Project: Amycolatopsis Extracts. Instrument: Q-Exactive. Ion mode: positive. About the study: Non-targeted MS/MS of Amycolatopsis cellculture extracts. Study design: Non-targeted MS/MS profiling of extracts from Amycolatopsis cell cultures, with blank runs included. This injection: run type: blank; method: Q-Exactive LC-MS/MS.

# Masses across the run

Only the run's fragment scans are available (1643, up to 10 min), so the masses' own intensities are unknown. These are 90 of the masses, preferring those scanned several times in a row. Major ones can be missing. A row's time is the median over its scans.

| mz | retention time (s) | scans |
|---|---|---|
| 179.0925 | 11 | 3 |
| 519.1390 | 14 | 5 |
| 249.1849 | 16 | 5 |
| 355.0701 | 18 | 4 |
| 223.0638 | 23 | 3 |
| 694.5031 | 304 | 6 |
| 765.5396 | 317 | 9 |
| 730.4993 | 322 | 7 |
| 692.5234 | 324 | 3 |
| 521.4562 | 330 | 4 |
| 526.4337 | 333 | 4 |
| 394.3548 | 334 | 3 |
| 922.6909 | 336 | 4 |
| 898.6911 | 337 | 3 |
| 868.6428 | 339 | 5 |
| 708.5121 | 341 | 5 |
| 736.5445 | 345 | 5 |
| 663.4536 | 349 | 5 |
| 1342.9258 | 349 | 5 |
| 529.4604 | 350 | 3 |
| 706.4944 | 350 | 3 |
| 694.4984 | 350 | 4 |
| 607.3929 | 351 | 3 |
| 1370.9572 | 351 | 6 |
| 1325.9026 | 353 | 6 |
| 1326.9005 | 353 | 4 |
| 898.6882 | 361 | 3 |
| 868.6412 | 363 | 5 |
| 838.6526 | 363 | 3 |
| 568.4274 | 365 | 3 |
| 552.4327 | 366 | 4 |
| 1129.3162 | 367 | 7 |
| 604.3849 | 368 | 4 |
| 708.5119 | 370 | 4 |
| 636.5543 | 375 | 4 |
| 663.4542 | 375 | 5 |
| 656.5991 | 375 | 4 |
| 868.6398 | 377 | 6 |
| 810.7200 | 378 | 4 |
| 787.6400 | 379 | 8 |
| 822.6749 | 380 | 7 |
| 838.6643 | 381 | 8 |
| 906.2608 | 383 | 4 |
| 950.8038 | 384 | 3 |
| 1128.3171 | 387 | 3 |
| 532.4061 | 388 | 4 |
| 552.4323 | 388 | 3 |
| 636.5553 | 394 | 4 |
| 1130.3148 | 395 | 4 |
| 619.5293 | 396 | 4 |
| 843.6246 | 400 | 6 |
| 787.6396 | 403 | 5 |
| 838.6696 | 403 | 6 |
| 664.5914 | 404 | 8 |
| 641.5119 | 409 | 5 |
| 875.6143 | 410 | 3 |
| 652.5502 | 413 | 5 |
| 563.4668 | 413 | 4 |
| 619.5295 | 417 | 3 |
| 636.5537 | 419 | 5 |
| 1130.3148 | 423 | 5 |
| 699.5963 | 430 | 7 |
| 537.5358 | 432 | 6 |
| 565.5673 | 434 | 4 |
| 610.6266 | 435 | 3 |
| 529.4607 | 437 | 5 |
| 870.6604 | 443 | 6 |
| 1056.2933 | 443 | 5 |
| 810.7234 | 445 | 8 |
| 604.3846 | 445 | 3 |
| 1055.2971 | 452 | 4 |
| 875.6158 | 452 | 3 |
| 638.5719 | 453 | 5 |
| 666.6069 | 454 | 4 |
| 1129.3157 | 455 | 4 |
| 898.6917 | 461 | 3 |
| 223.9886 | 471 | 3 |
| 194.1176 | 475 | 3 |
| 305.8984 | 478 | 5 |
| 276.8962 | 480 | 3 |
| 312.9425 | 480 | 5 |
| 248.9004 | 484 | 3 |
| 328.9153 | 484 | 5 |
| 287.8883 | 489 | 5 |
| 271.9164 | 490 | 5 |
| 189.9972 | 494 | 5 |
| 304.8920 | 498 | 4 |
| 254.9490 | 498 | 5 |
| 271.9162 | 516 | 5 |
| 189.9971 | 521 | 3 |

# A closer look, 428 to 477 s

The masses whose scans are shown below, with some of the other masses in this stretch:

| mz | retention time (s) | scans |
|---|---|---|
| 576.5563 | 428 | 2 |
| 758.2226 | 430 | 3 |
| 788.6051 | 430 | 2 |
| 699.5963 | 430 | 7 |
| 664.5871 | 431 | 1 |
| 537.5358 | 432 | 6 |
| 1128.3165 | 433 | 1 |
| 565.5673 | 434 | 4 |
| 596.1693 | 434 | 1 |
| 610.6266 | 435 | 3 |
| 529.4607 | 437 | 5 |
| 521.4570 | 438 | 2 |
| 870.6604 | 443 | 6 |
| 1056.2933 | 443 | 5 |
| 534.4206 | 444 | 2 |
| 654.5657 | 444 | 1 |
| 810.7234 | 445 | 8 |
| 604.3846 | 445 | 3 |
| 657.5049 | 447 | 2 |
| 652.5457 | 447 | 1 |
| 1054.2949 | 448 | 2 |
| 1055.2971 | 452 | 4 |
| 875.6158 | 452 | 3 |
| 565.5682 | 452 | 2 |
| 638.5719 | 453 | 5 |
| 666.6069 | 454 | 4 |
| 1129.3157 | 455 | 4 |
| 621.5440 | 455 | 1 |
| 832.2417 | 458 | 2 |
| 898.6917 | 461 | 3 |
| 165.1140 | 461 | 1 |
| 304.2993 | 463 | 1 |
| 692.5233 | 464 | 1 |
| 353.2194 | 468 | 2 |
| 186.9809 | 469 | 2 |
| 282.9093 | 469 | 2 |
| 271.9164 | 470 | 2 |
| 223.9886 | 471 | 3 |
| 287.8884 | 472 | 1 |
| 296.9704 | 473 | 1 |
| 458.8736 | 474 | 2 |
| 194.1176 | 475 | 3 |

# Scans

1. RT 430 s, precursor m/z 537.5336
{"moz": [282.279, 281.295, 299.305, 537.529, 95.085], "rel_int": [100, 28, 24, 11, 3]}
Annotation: [M+H]+ of C34H68N2O2; probably N-[2-(hexadecanoylamino)ethyl]hexadecanamide, CCCCCCCCCCCCCCCC(=O)NCCNC(=O)CCCCCCCCCCCCCCC or a near isomer.
Peak assignments:
299.305: C18H39N2O+
282.279: C18H36NO+
281.295: C18H37N2+

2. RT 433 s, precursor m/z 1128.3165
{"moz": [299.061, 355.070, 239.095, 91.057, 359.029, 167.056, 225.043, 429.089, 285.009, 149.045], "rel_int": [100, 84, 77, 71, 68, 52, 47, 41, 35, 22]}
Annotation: Likely siloxane background ion.

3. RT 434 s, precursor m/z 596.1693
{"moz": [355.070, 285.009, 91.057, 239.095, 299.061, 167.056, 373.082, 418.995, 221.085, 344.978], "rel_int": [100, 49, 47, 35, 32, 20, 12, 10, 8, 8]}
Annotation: Likely siloxane background ion.

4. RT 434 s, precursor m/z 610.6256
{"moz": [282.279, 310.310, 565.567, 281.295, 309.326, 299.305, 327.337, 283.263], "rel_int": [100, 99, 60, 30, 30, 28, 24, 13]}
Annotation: Precursor loses C2H7N to 565.567. Tentative formulas, best first: C38H80N3O2+ 0.68. The first would be C38H79N3O2 as [M+H]+. If C38H80N3O2+: assigned product ions: 565.567 C36H73N2O2+, 327.337 C20H43N2O+, 310.310 C20H40NO+, 309.326 C20H41N2+, 299.305 C18H39N2O+, 283.263 C18H35O2+, 282.279 C18H36NO+, 281.295 C18H37N2+. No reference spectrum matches.

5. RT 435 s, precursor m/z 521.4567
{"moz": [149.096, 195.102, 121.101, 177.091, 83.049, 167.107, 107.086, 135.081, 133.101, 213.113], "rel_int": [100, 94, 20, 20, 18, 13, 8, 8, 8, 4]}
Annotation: Best ion formula, uncertain: C33H61O4+.
Peak assignments:
213.113: C11H17O4+
195.102: C11H15O3+
177.091: C11H13O2+
167.107: C10H15O2+
149.096: C10H13O+
135.081: C9H11O+
133.101: C10H13+
121.101: C9H13+
107.086: C8H11+
83.049: C5H7O+

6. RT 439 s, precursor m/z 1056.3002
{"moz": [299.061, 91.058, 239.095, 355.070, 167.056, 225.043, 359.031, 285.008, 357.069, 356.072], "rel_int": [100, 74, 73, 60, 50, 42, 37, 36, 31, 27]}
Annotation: Likely siloxane background ion.

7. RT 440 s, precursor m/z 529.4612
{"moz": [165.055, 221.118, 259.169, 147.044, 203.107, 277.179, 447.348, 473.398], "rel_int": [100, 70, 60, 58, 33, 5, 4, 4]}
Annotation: [M+H]+ of C35H60O3; a weak lead is CCCCCCCCCCCCCCCCCCOC(=O)C=Cc1cc(C(C)(C)C)c(O)c(C(C)(C)C)c1 or something close to it. Class: Fatty Acyls.
Peak assignments:
277.179: C17H25O3+
259.169: C17H23O2+
221.118: C13H17O3+
203.107: C13H15O2+
165.055: C9H9O3+
147.044: C9H7O2+

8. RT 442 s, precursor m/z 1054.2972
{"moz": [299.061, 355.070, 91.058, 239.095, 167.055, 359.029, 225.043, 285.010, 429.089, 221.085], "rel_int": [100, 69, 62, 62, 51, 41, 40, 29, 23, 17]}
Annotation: Likely siloxane background ion.

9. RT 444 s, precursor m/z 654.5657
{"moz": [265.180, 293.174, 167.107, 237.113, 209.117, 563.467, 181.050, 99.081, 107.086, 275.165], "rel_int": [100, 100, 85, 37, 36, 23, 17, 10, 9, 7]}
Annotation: Best ion formula, uncertain: C39H76NO6+.
Peak assignments:
293.174: C17H25O4+
275.165: C17H23O3+
265.180: C16H25O3+
237.113: C13H17O4+
209.117: C12H17O3+
181.050: C9H9O4+
167.107: C10H15O2+
107.086: C8H11+
99.081: C6H11O+

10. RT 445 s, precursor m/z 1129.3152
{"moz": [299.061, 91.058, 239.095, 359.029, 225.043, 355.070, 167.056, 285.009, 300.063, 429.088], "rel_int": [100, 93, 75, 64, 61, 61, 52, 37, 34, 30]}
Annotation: Likely siloxane background ion.

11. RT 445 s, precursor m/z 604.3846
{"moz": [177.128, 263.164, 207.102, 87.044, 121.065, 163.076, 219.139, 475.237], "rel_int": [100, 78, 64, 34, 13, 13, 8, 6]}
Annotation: Likely Cc1cc(CCC(=O)OCCOCCOCCOC(=O)CCc2cc(C)c(O)c(C(C)(C)C)c2)cc(C(C)(C)C)c1O (C34H50O8, [M+NH4]+). Class: Benzene and substituted derivatives.
Peak assignments:
475.237: C26H35O8+
263.164: C16H23O3+ (piece *CCOC(=O)CCc1cc(C)c(O)c(C(C)(C)C)c1)
219.139: C14H19O2+ (piece *C(=O)CCc1cc(C)c(O)c(C(C)(C)C)c1)
207.102: C12H15O3+
177.128: C12H17O+ (piece *Cc1cc(C)c(O)c(C(C)(C)C)c1)
163.076: C10H11O2+
121.065: C8H9O+
87.044: C4H7O2+
Possible structures for C34H50O8 [M+NH4]+ (probability):
Cc1cc(CCC(=O)OCCOCCOCCOC(=O)CCc2cc(C)c(O)c(C(C)(C)C)c2)cc(C(C)(C)C)c1O, p=0.85
not listed, p=0.15

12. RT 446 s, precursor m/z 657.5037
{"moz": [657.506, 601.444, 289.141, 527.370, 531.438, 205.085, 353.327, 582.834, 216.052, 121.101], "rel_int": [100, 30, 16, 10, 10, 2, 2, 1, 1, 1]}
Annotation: Precursor loses C4H8 to 601.444. Tentative formulas, best first: C36H69N2O8+ 0.10. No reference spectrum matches.

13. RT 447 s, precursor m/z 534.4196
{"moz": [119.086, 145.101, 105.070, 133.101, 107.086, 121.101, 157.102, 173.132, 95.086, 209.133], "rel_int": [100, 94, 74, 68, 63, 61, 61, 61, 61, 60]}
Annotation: Small ions: 157.102 C12H13+, 145.101 C11H13+, 133.101 C10H13+, 119.086 C9H11+, 107.086 C8H11+, 95.086 C7H11+. Tentative formulas, best first: C32H56NO5+ 0.16. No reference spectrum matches.

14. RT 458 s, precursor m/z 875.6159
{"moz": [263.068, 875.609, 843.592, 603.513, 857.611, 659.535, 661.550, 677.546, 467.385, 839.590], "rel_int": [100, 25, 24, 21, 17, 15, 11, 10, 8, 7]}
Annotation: Precursor loses H2O to 857.611, CH4O to 843.592. No formula scored well. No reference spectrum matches.

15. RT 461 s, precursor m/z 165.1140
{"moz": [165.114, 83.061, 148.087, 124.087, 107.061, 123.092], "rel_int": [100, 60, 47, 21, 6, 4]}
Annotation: Ion formula C8H13N4+; adduct and structure open.
Peak assignments:
165.114: C8H13N4+ (precursor)
148.087: C8H10N3+ (loss of NH3)
124.087: C6H10N3+ (loss of C2H3N)
123.092: C7H11N2+ (loss of CH2N2)
107.061: C6H7N2+ (loss of C2H6N2)
83.061: C4H7N2+ (loss of C4H6N2)

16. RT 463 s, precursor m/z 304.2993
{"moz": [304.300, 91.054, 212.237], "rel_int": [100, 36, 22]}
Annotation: [M]+ of C21H38N: Benzododecinium, CCCCCCCCCCCC[N+](C)(C)Cc1ccccc1, or an isomer much like it. Class: Benzene and substituted derivatives.
Peak assignments:
304.300: C21H38N+ (precursor)
212.237: C14H30N+ (loss of C7H8)
91.054: C7H7+
Possible structures for C21H38N [M]+ (probability):
Benzododecinium, CCCCCCCCCCCC[N+](C)(C)Cc1ccccc1, p=0.49
not listed, p=0.51

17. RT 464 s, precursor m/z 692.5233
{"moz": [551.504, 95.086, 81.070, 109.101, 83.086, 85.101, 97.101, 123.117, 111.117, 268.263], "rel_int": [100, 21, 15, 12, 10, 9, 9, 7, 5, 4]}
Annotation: Level 3: PE 32:0 | C37H74NO8P | [M+H]+. Sum composition; the individual chains are not resolved.
Peak assignments:
551.504: C35H67O4+
268.263: C17H34NO+
123.117: C9H15+
111.117: C8H15+
109.101: C8H13+
97.101: C7H13+
95.086: C7H11+
85.101: C6H13+
83.086: C6H11+
81.070: C6H9+

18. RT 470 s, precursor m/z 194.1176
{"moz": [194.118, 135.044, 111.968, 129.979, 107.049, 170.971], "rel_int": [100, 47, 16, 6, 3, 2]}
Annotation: Ion formula C11H16NO2+; adduct and structure open.
Peak assignments:
194.118: C11H16NO2+ (precursor)
135.044: C8H7O2+ (loss of C3H9N)
107.049: C7H7O+ (loss of C4H9NO)
Possible structures for C11H16NO2 [M]+ (probability):
(4-carboxyphenyl)methyl-trimethylazanium, C[N+](C)(C)Cc1ccc(C(=O)O)cc1, p=0.37
not listed, p=0.63

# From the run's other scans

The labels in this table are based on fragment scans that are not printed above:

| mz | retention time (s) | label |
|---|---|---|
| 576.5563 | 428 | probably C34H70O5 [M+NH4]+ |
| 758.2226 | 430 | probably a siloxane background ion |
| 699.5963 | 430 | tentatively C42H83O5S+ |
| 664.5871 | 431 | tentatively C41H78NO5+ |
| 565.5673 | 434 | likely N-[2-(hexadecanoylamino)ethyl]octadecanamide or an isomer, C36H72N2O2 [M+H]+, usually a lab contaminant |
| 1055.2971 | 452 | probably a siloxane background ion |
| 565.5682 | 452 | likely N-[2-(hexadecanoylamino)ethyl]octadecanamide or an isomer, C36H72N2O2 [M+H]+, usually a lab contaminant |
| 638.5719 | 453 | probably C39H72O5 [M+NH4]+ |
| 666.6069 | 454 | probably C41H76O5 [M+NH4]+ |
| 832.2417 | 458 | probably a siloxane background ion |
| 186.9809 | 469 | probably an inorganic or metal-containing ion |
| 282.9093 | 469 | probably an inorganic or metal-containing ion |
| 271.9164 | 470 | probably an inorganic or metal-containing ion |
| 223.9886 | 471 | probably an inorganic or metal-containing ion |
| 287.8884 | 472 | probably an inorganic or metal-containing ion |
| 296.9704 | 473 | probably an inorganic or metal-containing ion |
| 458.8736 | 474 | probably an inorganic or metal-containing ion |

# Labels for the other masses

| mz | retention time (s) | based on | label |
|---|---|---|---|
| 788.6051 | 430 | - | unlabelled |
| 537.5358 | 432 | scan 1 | likely N-[2-(hexadecanoylamino)ethyl]hexadecanamide or an isomer, C34H68N2O2 [M+H]+, usually a lab contaminant |
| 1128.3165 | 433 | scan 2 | probably a siloxane background ion |
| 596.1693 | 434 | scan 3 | probably a siloxane background ion |
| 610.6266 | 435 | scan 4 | unlabelled |
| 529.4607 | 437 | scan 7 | tentatively CCCCCCCCCCCCCCCCCCOC(=O)C=Cc1cc(C(C)(C)C)c(O)c(C(C)(C)C)c1 or an isomer, C35H60O3 [M+H]+, usually a lab contaminant |
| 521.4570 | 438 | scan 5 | tentatively C33H61O4+ |
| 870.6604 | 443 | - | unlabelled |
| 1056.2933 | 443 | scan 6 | probably a siloxane background ion |
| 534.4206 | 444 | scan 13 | unlabelled |
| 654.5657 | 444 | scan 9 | tentatively C39H76NO6+ |
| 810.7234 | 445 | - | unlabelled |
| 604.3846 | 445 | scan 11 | likely Cc1cc(CCC(=O)OCCOCCOCCOC(=O)CCc2cc(C)c(O)c(C(C)(C)C)c2)cc(C(C)(C)C)c1O, C34H50O8 [M+NH4]+, usually a lab contaminant |
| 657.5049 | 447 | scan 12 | unlabelled |
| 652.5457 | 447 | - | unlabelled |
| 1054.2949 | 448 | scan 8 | probably a siloxane background ion |
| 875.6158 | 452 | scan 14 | unlabelled |
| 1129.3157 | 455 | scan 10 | probably a siloxane background ion |
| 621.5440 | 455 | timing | probably [M+H]+ of the molecule that gives 638.5719 (C39H72O5) |
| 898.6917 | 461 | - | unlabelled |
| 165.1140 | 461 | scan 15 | C8H13N4+ |
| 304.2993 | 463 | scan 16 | Benzododecinium or an isomer, C21H38N [M]+, usually a lab contaminant |
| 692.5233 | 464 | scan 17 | PE 32:0, C37H74NO8P [M+H]+ |
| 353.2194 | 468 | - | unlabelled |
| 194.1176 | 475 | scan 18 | C11H16NO2+ |

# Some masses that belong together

- At 453 s, 2 masses probably come from one molecule, C39H72O5: 638.5719 [M+NH4]+ and 621.5440 [M+H]+.